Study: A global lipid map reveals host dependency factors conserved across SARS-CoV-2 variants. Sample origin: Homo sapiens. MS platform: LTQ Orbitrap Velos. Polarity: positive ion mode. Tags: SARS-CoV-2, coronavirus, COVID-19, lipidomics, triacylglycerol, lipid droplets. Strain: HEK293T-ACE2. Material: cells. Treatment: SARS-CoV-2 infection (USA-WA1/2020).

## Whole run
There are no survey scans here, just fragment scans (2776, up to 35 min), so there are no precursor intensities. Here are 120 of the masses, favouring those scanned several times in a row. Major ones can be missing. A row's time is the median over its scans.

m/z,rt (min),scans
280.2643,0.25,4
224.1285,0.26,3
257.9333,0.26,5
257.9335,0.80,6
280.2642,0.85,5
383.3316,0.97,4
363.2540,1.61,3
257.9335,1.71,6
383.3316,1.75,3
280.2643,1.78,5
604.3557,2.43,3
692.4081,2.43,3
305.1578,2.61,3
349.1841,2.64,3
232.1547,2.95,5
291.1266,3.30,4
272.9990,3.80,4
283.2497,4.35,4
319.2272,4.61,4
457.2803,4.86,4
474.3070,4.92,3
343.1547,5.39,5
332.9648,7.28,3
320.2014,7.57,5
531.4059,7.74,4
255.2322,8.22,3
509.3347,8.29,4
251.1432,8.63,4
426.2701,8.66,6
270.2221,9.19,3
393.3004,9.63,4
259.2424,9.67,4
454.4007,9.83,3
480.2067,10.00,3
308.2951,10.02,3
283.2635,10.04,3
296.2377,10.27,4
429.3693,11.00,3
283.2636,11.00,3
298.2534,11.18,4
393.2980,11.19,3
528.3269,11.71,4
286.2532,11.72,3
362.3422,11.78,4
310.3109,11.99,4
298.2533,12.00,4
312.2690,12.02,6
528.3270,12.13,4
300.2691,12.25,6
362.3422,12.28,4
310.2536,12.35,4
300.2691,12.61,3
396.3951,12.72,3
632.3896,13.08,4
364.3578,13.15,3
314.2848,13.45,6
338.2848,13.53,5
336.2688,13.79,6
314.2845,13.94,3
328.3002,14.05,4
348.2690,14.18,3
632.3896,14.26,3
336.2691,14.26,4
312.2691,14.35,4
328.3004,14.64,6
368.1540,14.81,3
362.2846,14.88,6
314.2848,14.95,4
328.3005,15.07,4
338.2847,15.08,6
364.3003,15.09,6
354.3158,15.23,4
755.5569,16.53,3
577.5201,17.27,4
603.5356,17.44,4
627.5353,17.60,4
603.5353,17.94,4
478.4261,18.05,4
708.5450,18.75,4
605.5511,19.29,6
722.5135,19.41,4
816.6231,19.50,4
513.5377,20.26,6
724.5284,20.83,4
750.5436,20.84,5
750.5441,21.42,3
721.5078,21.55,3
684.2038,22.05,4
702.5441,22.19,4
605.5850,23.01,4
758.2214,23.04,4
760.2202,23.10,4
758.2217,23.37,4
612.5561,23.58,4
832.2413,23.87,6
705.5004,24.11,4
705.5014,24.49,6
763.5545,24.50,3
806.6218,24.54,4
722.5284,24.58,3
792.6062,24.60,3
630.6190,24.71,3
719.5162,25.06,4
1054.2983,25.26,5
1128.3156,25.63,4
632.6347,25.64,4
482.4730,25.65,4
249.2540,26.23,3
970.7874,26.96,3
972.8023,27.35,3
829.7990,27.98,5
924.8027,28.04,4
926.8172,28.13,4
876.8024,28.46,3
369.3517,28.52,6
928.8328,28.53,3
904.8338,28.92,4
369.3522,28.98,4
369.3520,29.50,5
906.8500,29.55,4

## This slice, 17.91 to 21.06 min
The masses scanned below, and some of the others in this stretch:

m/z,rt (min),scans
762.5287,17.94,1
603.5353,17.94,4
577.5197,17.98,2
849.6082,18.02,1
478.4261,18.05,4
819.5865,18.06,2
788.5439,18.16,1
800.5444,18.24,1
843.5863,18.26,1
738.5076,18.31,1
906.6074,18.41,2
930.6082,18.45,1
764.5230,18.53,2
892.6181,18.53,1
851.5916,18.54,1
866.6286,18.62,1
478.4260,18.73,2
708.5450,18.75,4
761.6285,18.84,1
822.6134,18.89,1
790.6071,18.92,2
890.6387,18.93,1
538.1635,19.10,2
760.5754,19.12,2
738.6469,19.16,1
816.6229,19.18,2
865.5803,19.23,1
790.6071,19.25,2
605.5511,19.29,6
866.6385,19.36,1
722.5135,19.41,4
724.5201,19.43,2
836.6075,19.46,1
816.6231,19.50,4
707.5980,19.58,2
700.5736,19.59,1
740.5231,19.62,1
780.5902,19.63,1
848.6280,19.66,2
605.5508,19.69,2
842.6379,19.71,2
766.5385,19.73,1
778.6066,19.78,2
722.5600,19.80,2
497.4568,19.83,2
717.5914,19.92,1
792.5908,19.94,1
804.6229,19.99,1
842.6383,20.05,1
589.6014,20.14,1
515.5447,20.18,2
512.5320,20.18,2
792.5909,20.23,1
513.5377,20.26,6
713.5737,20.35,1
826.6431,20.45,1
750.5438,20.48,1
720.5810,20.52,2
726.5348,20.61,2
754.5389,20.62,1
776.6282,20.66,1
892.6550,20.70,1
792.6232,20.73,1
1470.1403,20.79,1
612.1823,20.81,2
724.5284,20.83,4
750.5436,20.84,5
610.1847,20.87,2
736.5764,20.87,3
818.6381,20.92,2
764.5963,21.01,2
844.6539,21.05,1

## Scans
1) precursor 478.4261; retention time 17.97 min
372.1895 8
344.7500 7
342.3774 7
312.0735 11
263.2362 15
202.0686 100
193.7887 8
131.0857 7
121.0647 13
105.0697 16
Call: Ion formula probably C30H56NO3+. This scan alone may not settle the call.

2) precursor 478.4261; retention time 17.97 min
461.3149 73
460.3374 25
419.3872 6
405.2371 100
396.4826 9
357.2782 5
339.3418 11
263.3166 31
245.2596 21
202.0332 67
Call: Ion formula probably C30H56NO3+. Some main peaks are unassigned, so the spectrum may be mixed.

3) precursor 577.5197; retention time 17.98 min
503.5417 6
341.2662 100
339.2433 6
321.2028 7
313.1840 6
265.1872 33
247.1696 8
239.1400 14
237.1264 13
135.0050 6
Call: Ion formula C37H69O4+; adduct and structure open. This scan alone may not settle the call.

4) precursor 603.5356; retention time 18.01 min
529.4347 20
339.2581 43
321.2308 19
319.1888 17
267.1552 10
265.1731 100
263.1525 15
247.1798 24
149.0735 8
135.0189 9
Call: Ion formula C39H71O4+; adduct and structure open. This scan alone may not settle the call. Some main peaks are unassigned, so the spectrum may be mixed.

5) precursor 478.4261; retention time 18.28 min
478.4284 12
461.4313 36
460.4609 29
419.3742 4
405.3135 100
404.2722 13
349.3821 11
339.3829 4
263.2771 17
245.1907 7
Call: Ion formula probably C30H56NO3+. This scan alone may not settle the call. Some main peaks are unassigned, so the spectrum may be mixed.

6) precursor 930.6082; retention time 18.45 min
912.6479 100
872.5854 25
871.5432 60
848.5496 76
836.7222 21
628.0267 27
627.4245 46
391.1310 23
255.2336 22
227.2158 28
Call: Ion formula probably C49H89NO13P+.

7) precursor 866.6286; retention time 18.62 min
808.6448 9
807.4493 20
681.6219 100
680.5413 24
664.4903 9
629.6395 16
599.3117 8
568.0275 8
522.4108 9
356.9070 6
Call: Ion formula probably C49H89NO9P+.

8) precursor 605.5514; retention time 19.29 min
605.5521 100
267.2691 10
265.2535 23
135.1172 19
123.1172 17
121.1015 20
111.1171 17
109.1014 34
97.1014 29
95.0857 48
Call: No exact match. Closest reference: DG 34:1 ([M+H-H2O]+ 577.5190), shifted by +28.0313 (+C2H4). That gives C39H73O4+. The scaffold is a hypothesis.
Peak assignments: 605.5521 = C39H73O4+ (precursor); 267.2691 = C18H35O+; 265.2535 = C18H33O+; 135.1172 = C10H15+; 123.1172 = C9H15+; 121.1015 = C9H13+; 111.1171 = C8H15+; 109.1014 = C8H13+; 97.1014 = C7H13+; 95.0857 = C7H11+

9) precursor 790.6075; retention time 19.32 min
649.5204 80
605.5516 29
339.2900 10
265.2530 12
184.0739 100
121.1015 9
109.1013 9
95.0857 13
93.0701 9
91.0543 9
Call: Low-mass fragments fit 121.1015 C9H13+, 109.1013 C8H13+, 95.0857 C7H11+, 93.0701 C7H9+, 91.0543 C7H7+. Formula: undetermined. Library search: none.

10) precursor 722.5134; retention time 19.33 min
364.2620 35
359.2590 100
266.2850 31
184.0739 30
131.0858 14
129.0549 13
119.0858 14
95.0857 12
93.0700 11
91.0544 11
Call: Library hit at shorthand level: PE O-36:6 | C41H72NO7P | [M+H]+. Sum composition; the individual chains are not resolved.
Peak assignments: 364.2620 = C18H39NO4P+; 359.2590 = C23H35O3+; 266.2850 = C18H36N+; 184.0739 = C5H15NO4P+; 131.0858 = C10H11+; 129.0549 = C6H9O3+; 119.0858 = C9H11+; 95.0857 = C7H11+; 93.0700 = C7H9+; 91.0544 = C7H7+

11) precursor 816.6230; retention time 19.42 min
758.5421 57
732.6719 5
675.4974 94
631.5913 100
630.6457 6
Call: Ion formula probably C44H87N3O8P+. Another ion of the same compound would help confirm this.
Peak assignments: 675.4974 = C37H72O8P+; 631.5913 = C37H80N2O3P+

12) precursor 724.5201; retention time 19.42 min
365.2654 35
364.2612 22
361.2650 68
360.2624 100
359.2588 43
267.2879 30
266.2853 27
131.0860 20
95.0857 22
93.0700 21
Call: Ion formula probably C41H73NO7P+. Likely class: Glycerophospholipids. The selected precursor is its M+2 isotope peak.

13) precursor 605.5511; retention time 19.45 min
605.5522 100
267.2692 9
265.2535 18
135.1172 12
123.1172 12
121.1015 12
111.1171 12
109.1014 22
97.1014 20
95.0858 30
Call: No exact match. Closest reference: DG 34:1 ([M+H-H2O]+ 577.5190), shifted by +28.0313 (+C2H4). Ion formula C39H73O4+. The link is tentative.
Peak assignments: 605.5522 = C39H73O4+ (precursor); 267.2692 = C18H35O+; 265.2535 = C18H33O+; 135.1172 = C10H15+; 123.1172 = C9H15+; 121.1015 = C9H13+; 111.1171 = C8H15+; 109.1014 = C8H13+; 97.1014 = C7H13+; 95.0858 = C7H11+

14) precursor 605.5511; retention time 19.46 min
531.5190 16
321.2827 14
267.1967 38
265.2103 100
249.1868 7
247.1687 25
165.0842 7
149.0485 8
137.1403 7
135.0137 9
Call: Ion formula probably C39H73O4+. This scan alone may not settle the call. Some main peaks are unassigned, so the spectrum may be mixed.

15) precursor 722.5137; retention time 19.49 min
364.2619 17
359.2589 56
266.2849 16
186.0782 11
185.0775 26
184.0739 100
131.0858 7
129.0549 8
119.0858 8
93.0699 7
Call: Ion formula C41H73NO7P+; adduct and structure open.
Peak assignments: 364.2619 = C18H39NO4P+; 359.2589 = C23H35O3+; 266.2849 = C18H36N+; 184.0739 = C5H15NO4P+; 131.0858 = C10H11+; 129.0549 = C6H9O3+; 119.0858 = C9H11+; 93.0699 = C7H9+

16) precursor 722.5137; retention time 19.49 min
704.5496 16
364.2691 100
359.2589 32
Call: Ion formula probably C41H73NO7P+.

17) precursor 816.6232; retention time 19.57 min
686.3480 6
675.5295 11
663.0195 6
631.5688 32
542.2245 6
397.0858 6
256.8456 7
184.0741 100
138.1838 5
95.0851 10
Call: Ion formula probably C44H87N3O8P+. Another ion of the same compound would help confirm this.
Peak assignments: 184.0741 = C5H15NO4P+; 95.0851 = C7H11+

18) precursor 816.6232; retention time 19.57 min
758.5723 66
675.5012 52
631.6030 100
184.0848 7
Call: Ion formula probably C44H87N3O8P+. Another ion of the same compound would help confirm this.
Peak assignments: 758.5723 = C42H81NO8P+; 631.6030 = C42H79O3+; 184.0848 = C4H15N3O3P+

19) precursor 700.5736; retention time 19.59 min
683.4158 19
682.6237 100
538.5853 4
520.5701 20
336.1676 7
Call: Ion formula probably C40H78NO8+. This scan alone may not settle the call. Some main peaks are unassigned, so the spectrum may be mixed.

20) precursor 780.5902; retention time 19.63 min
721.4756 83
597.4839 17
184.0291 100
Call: Tentatively the lipid PE 40:3 (C45H84NO8P, [M+H-H2O]+).

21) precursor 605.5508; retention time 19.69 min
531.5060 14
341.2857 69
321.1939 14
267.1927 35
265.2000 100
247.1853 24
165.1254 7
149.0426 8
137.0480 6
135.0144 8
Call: Ion formula C39H73O4+; adduct and structure open. This scan alone may not settle the call. Some main peaks are unassigned, so the spectrum may be mixed.

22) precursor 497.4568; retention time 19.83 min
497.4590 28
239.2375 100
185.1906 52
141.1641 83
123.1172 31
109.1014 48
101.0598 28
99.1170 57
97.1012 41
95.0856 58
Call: Ion formula probably C31H61O4+.
Peak assignments: 497.4590 = C31H61O4+ (precursor); 239.2375 = C16H31O+; 185.1906 = C12H25O+; 141.1641 = C10H21+; 123.1172 = C9H15+; 109.1014 = C8H13+; 101.0598 = C5H9O2+; 99.1170 = C7H15+; 97.1012 = C7H13+; 95.0856 = C7H11+

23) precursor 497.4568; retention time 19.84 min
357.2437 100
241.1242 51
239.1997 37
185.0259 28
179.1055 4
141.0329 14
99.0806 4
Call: Ion formula probably C31H61O4+. This scan alone may not settle the call. Some main peaks are unassigned, so the spectrum may be mixed.

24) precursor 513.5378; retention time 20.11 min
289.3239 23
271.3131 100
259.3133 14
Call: Likely inorganic or metal-containing ion. This scan alone may not settle the call.

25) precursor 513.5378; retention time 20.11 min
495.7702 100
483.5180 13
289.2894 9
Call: Likely inorganic or metal-containing ion.

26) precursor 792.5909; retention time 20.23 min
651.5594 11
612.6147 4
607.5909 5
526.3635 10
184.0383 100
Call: Ion formula probably C46H83NO7P+. This scan alone may not settle the call.
Peak assignments: 184.0383 = C4H11NO5P+

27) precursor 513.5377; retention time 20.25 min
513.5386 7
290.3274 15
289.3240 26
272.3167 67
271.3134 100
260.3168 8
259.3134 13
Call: Likely inorganic or metal-containing ion. This scan alone may not settle the call.

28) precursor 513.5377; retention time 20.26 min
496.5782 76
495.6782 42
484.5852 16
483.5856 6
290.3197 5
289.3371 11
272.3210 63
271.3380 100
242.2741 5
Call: Likely inorganic or metal-containing ion. This scan alone may not settle the call.

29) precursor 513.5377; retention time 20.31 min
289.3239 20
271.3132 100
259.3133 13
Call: Likely inorganic or metal-containing ion. This scan alone may not settle the call.

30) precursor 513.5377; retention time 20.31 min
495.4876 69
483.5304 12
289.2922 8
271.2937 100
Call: Likely inorganic or metal-containing ion. This scan alone may not settle the call.

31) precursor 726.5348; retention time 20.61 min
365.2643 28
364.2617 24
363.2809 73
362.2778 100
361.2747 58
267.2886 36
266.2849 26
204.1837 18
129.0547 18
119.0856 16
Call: Ion formula C41H75NO7P+; adduct and structure open. The selected precursor is its M+2 isotope peak.

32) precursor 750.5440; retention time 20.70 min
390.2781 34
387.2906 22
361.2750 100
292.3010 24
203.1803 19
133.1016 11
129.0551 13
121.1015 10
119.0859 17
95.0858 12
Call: Ion formula C43H77NO7P+; adduct and structure open. Likely class: Glycerophospholipids.
Peak assignments: 390.2781 = C20H41NO4P+; 387.2906 = C25H39O3+; 361.2750 = C23H37O3+; 292.3010 = C20H38N+; 203.1803 = C15H23+; 133.1016 = C10H13+; 129.0551 = C6H9O3+; 121.1015 = C9H13+; 119.0859 = C9H11+; 95.0858 = C7H11+

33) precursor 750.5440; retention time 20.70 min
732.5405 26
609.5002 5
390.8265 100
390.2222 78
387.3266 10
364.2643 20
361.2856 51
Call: Ion formula probably C43H77NO7P+.

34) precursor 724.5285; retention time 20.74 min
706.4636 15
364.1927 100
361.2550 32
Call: Ion formula probably C41H75NO7P+.

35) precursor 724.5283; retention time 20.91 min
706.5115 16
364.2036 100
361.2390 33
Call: Ion formula C41H75NO7P+; adduct and structure open. Likely class: Glycerophospholipids. This scan alone may not settle the call.
Peak assignments: 364.2036 = C20H31NO3P+; 361.2390 = C22H33O4+

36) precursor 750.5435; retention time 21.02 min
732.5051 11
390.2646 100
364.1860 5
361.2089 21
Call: Likely the lipid PE 38:4 (C43H78NO8P, [M+H-H2O]+).
Peak assignments: 390.2646 = C23H36NO4+

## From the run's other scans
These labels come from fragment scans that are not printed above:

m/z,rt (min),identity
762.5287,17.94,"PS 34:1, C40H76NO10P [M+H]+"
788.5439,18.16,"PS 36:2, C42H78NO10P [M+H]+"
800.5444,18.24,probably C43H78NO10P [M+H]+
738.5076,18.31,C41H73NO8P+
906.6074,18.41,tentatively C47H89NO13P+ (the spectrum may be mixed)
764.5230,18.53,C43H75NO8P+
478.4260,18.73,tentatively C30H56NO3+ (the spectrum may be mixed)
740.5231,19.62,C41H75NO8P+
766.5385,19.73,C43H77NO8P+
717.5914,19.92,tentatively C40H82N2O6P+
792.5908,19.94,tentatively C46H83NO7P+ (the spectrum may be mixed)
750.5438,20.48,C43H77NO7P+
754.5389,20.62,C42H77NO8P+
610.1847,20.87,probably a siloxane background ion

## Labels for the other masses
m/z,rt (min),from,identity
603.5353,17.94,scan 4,probably C39H71O4+ (the spectrum may be mixed)
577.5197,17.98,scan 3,probably C37H69O4+
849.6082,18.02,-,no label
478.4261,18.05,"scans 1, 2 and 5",tentatively C30H56NO3+
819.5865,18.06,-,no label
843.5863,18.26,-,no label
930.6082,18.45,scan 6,tentatively C49H89NO13P+
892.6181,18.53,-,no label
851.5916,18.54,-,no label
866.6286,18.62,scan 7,tentatively C49H89NO9P+
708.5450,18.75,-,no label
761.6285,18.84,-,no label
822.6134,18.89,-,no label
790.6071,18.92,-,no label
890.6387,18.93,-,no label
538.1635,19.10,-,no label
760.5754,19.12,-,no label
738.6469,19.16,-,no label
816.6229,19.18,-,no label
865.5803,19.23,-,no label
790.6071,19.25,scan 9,no label
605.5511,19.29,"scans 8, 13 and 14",C39H73O4+
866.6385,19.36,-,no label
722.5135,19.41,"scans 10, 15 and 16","putatively PE O-36:6, C41H72NO7P [M+H]+"
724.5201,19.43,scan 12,perhaps an isotope peak of C41H73NO7P+
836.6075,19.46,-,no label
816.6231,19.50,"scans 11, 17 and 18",tentatively C44H87N3O8P+
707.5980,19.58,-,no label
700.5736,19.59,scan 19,tentatively C40H78NO8+ (the spectrum may be mixed)
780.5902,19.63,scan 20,"tentatively PE 40:3, C45H84NO8P [M+H-H2O]+"
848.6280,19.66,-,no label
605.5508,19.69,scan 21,probably C39H73O4+ (the spectrum may be mixed)
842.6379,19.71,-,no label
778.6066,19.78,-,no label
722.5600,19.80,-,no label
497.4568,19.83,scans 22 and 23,tentatively C31H61O4+
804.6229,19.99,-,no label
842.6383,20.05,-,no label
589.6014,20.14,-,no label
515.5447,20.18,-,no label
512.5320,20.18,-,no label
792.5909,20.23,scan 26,tentatively C46H83NO7P+
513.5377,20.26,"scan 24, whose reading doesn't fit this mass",no label
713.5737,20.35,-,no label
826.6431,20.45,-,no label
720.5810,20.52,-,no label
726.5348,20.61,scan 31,perhaps an isotope peak of C41H75NO7P+
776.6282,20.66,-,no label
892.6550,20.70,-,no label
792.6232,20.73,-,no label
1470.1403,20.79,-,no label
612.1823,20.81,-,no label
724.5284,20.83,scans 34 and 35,tentatively C41H75NO7P+
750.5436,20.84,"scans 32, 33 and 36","likely PE 38:4, C43H78NO8P [M+H-H2O]+"
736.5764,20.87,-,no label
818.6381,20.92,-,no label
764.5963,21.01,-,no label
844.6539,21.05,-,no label